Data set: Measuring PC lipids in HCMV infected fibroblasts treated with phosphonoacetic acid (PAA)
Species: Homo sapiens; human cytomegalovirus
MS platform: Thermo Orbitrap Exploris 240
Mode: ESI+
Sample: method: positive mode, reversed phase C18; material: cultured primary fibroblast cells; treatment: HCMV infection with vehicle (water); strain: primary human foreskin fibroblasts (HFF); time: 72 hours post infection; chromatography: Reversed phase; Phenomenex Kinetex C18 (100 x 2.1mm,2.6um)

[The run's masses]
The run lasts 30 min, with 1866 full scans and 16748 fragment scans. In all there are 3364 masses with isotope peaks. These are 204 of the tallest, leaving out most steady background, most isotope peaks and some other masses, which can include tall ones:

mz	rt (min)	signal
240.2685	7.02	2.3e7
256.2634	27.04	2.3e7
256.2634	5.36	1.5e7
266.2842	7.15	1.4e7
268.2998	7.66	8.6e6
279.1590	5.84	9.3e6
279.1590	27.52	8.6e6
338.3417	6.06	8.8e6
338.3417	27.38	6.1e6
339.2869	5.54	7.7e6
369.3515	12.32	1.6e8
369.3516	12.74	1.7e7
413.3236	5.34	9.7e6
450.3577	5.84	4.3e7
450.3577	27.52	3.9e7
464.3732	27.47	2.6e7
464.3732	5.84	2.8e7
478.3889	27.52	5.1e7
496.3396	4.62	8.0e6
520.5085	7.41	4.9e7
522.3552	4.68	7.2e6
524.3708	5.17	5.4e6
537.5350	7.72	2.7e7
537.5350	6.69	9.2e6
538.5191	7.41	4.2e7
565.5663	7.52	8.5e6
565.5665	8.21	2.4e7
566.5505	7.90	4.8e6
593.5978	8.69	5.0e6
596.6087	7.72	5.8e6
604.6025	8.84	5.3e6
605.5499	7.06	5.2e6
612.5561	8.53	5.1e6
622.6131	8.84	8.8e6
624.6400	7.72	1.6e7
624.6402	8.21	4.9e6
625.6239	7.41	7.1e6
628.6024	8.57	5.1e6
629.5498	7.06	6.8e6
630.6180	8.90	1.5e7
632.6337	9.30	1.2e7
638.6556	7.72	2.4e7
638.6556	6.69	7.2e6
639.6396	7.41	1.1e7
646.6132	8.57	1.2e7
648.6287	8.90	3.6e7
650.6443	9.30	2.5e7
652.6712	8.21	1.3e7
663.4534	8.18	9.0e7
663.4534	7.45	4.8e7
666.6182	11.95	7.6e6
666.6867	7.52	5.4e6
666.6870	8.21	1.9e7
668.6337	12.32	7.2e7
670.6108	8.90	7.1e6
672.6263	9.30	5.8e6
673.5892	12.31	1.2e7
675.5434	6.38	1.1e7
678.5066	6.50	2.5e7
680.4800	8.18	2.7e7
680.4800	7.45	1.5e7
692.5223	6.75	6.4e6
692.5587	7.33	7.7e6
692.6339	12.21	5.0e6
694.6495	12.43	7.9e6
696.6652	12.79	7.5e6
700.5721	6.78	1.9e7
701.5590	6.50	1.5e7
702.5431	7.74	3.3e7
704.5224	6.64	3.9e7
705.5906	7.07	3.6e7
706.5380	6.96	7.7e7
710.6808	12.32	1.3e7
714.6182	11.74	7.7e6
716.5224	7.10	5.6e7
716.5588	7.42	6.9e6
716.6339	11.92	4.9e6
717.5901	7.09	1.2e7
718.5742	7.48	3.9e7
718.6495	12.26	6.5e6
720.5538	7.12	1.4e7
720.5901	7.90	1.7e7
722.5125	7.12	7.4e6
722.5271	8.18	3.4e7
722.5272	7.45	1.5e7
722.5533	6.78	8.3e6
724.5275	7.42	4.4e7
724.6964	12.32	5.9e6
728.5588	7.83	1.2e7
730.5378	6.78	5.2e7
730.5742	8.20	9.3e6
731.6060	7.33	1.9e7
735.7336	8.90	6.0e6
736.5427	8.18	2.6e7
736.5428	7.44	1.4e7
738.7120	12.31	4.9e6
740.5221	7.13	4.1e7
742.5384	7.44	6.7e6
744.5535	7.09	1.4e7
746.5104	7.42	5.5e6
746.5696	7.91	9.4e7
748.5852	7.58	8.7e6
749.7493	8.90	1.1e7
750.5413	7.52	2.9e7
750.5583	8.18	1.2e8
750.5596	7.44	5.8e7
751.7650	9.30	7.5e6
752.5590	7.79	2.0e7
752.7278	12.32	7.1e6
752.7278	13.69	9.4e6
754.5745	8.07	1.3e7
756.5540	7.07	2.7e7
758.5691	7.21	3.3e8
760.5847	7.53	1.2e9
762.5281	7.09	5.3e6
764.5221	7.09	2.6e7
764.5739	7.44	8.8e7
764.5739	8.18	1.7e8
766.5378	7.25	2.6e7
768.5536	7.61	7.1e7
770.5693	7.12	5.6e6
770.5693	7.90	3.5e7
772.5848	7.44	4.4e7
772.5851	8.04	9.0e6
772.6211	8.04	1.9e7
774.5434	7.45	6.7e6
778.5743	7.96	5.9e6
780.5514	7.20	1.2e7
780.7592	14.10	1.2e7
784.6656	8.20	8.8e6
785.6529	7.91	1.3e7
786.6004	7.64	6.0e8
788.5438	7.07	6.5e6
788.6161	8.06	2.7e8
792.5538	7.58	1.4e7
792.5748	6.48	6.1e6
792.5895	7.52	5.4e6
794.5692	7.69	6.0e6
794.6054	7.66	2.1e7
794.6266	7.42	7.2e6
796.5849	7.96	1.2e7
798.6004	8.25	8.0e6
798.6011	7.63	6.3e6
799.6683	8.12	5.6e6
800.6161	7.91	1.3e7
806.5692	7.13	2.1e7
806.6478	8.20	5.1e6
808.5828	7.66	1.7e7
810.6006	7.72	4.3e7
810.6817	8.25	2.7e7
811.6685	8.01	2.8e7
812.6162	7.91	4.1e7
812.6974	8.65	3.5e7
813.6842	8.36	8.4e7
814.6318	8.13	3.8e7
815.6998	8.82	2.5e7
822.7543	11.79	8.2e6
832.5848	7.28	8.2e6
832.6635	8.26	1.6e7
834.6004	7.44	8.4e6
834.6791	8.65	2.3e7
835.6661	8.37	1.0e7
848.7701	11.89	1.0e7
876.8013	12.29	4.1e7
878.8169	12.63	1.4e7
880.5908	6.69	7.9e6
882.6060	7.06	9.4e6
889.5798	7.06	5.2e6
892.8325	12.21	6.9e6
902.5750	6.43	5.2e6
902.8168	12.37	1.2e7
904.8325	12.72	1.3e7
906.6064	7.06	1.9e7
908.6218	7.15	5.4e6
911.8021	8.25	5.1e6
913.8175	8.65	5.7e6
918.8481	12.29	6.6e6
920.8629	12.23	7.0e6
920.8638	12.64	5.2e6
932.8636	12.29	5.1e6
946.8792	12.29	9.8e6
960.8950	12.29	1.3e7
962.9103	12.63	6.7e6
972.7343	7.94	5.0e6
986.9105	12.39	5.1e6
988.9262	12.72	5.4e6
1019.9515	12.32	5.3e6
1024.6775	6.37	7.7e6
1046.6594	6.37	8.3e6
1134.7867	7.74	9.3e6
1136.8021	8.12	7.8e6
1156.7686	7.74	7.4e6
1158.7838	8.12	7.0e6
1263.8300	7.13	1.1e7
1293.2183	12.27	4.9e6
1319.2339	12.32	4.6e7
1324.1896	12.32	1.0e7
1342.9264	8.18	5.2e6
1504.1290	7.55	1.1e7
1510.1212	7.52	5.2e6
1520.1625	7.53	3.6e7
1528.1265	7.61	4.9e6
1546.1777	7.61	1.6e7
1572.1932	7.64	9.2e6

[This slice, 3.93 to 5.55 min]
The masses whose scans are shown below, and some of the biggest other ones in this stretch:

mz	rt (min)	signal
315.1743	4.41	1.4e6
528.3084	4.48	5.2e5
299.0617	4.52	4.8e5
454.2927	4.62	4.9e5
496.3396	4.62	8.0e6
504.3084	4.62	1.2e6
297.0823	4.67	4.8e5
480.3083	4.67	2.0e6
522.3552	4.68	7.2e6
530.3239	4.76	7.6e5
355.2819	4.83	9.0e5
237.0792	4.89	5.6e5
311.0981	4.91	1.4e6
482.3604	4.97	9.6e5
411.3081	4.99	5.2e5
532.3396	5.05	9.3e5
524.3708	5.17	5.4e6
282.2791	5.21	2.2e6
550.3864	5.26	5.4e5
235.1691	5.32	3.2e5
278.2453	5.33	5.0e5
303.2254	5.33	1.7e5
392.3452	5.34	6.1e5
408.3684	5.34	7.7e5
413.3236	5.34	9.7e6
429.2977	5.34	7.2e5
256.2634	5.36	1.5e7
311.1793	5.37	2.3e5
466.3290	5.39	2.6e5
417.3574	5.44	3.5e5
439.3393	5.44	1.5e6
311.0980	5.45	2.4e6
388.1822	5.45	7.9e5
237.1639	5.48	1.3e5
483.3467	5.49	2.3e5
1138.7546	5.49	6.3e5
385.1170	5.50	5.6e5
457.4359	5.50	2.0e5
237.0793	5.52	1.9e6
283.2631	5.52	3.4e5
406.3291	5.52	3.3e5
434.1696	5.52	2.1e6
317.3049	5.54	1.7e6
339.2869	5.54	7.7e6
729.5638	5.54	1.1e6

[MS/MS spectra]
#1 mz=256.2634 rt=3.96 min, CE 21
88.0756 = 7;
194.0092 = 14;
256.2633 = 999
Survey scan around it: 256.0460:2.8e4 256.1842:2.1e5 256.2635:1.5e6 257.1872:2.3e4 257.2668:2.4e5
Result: Composition C16H34NO+; not identified further. A better scan would help confirm this.

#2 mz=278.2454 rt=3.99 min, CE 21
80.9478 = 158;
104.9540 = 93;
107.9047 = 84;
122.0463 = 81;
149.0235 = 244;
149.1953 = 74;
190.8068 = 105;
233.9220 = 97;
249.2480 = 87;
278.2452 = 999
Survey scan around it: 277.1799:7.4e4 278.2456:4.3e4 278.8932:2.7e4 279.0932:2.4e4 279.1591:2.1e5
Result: Composition C16H33NNaO+; not identified further. Another ion of the same compound would help confirm this.

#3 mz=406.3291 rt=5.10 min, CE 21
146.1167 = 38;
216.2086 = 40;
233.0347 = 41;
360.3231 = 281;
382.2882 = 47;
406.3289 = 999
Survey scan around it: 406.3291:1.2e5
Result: Best ion formula, uncertain: C23H45NNaO3+. A better scan would help confirm this. (p = 0.70)

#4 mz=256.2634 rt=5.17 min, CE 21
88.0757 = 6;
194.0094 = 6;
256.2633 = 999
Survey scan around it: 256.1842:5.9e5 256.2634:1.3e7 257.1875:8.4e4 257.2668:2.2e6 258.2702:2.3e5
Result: Composition C16H34NO+; not identified further. May be an in-source fragment.

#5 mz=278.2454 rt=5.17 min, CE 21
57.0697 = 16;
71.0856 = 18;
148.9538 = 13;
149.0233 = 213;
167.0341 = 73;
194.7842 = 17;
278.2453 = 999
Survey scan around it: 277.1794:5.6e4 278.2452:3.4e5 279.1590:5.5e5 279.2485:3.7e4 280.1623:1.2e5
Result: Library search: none. No confident formula.

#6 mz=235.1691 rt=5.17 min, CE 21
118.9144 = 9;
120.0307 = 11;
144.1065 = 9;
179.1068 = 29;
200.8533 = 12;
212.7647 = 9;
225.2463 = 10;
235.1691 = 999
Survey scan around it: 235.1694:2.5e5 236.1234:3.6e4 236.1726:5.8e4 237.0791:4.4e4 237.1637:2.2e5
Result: Best ion formula, uncertain: C15H23O2+.

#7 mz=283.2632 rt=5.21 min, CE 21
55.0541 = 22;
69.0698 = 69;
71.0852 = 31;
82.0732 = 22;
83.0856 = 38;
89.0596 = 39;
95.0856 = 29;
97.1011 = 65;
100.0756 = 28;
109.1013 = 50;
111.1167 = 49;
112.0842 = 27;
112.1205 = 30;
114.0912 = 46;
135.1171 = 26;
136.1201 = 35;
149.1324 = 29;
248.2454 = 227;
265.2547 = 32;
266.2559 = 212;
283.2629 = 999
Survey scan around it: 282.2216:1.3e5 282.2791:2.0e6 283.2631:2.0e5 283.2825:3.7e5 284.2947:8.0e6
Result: Assigned product ions: 111.1167 C8H15+, 109.1013 C8H13+, 97.1011 C7H13+, 69.0698 C5H9+. C18H35O2+; most likely C18H34O2 as [M+H]+. No structure assigned. The spectrum may be mixed.

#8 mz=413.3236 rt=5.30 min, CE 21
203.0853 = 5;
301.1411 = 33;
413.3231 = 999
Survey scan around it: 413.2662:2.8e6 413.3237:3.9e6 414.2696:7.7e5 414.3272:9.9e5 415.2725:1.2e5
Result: Best ion formula, uncertain: C22H46NaO5+. Another ion of the same compound would help confirm this.

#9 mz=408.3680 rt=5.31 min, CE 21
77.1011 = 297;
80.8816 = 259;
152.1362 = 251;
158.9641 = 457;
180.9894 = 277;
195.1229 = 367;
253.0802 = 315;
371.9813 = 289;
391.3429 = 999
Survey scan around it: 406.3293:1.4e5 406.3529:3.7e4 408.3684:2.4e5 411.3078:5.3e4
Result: Comes out with scan 8, and the two masses fit one molecule, C22H46O5, as [M+Na]+ there and [M+NH4]+ here. The ion is then C22H50NO5+.

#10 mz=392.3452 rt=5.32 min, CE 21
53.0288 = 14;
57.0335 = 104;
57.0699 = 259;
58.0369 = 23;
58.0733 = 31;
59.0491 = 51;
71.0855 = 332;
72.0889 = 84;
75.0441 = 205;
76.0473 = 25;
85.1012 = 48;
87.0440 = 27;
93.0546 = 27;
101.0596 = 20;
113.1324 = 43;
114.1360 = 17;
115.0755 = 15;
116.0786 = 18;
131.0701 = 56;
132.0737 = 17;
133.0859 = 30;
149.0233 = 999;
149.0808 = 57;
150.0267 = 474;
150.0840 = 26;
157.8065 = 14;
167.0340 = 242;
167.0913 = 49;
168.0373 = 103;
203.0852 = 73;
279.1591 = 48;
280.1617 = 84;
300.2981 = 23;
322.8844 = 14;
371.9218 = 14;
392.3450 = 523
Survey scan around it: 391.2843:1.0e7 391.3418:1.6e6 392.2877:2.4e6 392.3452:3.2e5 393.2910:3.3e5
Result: Best ion formula, uncertain: C22H47O5+. What was isolated is the M+1 isotope of that ion. The spectrum may be mixed.

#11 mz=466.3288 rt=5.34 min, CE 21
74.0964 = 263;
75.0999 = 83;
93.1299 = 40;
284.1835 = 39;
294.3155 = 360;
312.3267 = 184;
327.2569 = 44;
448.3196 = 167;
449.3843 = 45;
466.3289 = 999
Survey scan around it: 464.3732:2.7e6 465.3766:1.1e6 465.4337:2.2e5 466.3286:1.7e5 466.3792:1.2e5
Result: Peaks explained: 294.3155 C20H40N+, 74.0964 C4H12N+. C23H49NO6P+; most likely C23H48NO6P as [M+H]+. No structure assigned. (p = 0.84) Likely class: Glycerophospholipids.

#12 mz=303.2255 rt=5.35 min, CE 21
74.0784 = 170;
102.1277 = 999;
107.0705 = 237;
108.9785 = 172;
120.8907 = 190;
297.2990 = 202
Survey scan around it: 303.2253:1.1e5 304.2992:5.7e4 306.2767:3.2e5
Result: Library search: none. No confident formula.

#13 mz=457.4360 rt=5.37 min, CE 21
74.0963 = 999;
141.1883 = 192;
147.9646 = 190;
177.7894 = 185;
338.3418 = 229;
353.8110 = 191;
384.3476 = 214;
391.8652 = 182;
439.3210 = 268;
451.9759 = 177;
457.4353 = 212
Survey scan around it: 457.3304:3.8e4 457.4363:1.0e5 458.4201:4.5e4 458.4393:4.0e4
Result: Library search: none. Formula candidates: C27H57N2O3+ 0.31.

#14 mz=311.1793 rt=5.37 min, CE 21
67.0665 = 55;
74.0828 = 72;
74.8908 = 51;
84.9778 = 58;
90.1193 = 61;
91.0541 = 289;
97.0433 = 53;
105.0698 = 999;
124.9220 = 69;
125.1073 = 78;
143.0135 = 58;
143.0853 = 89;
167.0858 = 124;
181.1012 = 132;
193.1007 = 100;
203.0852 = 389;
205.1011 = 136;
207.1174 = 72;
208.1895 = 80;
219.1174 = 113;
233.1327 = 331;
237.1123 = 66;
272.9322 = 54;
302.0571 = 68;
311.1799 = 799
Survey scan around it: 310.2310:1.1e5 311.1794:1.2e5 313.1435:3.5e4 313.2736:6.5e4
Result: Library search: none. Formula candidates: C24H23+ 0.80. Under C24H23+: fragment formulas: 233.1327 C18H17+, 203.0852 C16H11+, 105.0698 C8H9+. Mass differences fit C6H6 to 233.1327.

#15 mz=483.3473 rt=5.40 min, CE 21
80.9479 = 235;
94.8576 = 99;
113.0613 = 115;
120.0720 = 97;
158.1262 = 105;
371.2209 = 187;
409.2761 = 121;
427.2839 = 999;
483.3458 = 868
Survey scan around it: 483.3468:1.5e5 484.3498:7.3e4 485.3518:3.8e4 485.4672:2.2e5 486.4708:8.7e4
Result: Best ion formula, uncertain: C31H47O4+. A better scan would help confirm this. (p = 0.79)

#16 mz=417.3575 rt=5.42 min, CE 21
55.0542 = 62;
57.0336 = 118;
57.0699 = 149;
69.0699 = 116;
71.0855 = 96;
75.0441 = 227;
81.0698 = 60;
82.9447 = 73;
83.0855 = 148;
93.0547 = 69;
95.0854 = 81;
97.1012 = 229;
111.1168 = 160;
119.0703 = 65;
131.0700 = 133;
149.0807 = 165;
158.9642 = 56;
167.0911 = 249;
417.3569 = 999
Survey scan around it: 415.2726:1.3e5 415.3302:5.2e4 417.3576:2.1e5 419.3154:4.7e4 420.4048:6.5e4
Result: Assigned product ions: 167.0911 C6H15O5+, 149.0807 C6H13O4+, 111.1168 C8H15+, 97.1012 C7H13+, 75.0441 C3H7O2+, 57.0699 C4H9+. Best ion formula, uncertain: C24H49O5+. (p = 0.87) Likely class: Glycerolipids.

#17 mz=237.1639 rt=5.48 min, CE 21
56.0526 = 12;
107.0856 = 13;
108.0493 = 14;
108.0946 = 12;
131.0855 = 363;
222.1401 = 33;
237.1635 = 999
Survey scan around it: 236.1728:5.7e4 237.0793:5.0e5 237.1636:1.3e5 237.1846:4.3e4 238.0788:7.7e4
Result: Composition C18H21+; not identified further. (p = 0.99).
Possible structures (probability):
  1,1-bis(3,5-dimethylphenyl)ethanol, Cc1cc(C)cc(C(C)(O)c2cc(C)cc(C)c2)c1 as [M+H-H2O]+ (8%)
  4-[1-(3,4-dimethylphenyl)ethenyl]-1,2-dimethylbenzene, C=C(c1ccc(C)c(C)c1)c1ccc(C)c(C)c1 as [M+H]+ (5%)
  1-[1-(3,5-dimethylphenyl)ethenyl]-3,5-dimethylbenzene, C=C(c1cc(C)cc(C)c1)c1cc(C)cc(C)c1 as [M+H]+ (4%)
  1,1-bis(2,5-dimethylphenyl)ethanol, Cc1ccc(C)c(C(C)(O)c2cc(C)ccc2C)c1 as [M+H-H2O]+ (3%)
  none of these (80%)

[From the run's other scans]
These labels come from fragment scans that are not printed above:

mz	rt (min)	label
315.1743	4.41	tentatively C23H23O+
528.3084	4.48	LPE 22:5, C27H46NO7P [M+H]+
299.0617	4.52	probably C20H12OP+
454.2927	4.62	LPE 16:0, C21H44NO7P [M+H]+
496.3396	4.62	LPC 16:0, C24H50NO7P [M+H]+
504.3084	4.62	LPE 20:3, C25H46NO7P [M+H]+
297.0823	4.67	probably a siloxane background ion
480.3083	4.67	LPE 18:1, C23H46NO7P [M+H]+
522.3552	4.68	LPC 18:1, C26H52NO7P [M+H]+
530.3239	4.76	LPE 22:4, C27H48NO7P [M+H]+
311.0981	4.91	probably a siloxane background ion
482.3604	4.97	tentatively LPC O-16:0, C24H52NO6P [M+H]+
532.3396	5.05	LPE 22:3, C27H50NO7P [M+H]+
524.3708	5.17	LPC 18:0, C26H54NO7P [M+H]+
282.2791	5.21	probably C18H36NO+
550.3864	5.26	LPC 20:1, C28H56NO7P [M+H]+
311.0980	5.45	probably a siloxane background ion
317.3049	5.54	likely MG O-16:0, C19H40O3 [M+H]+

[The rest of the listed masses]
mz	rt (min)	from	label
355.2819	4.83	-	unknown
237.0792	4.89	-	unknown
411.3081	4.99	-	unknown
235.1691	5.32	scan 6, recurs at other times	tentatively C15H23O2+ (perhaps background, or a peak's tail)
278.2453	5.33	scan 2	probably C16H33NNaO+
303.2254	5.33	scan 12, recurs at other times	unknown (perhaps background, or a peak's tail)
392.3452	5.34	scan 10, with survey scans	probably an isotope peak of 391.3418
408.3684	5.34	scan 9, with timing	probably [M+NH4]+ of the molecule that gives 413.3236 (tentatively C22H46O5)
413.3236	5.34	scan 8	tentatively C22H46NaO5+, which with 408.3684 and 429.2977 fits [M+Na]+ of C22H46O5
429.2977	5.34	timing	probably [M+K]+ of the molecule that gives 413.3236 (tentatively C22H46O5)
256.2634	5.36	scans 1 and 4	probably C16H34NO+
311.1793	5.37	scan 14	unknown
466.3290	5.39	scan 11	probably C23H48NO6P [M+H]+
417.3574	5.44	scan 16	tentatively C24H49O5+
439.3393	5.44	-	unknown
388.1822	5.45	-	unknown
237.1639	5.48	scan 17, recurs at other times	C18H21+ (perhaps background, or a peak's tail)
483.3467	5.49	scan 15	tentatively C31H47O4+
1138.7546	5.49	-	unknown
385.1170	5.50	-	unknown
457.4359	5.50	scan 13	unknown
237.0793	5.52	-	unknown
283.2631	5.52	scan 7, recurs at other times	probably C18H34O2 [M+H]+ (the spectrum may be mixed) (perhaps background, or a peak's tail)
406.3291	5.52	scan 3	tentatively C23H45NNaO3+
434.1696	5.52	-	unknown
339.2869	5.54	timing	probably [M+Na]+ of the molecule that gives 317.3049 (likely MG O-16:0)
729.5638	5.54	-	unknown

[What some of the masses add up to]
- At 5.34 min, 3 masses probably come from one molecule, C22H46O5: 413.3236 [M+Na]+, 408.3684 [M+NH4]+ and 429.2977 [M+K]+.
- At 5.54 min, 2 masses probably come from one molecule, likely MG O-16:0 (C19H40O3): 317.3049 [M+H]+ and 339.2869 [M+Na]+.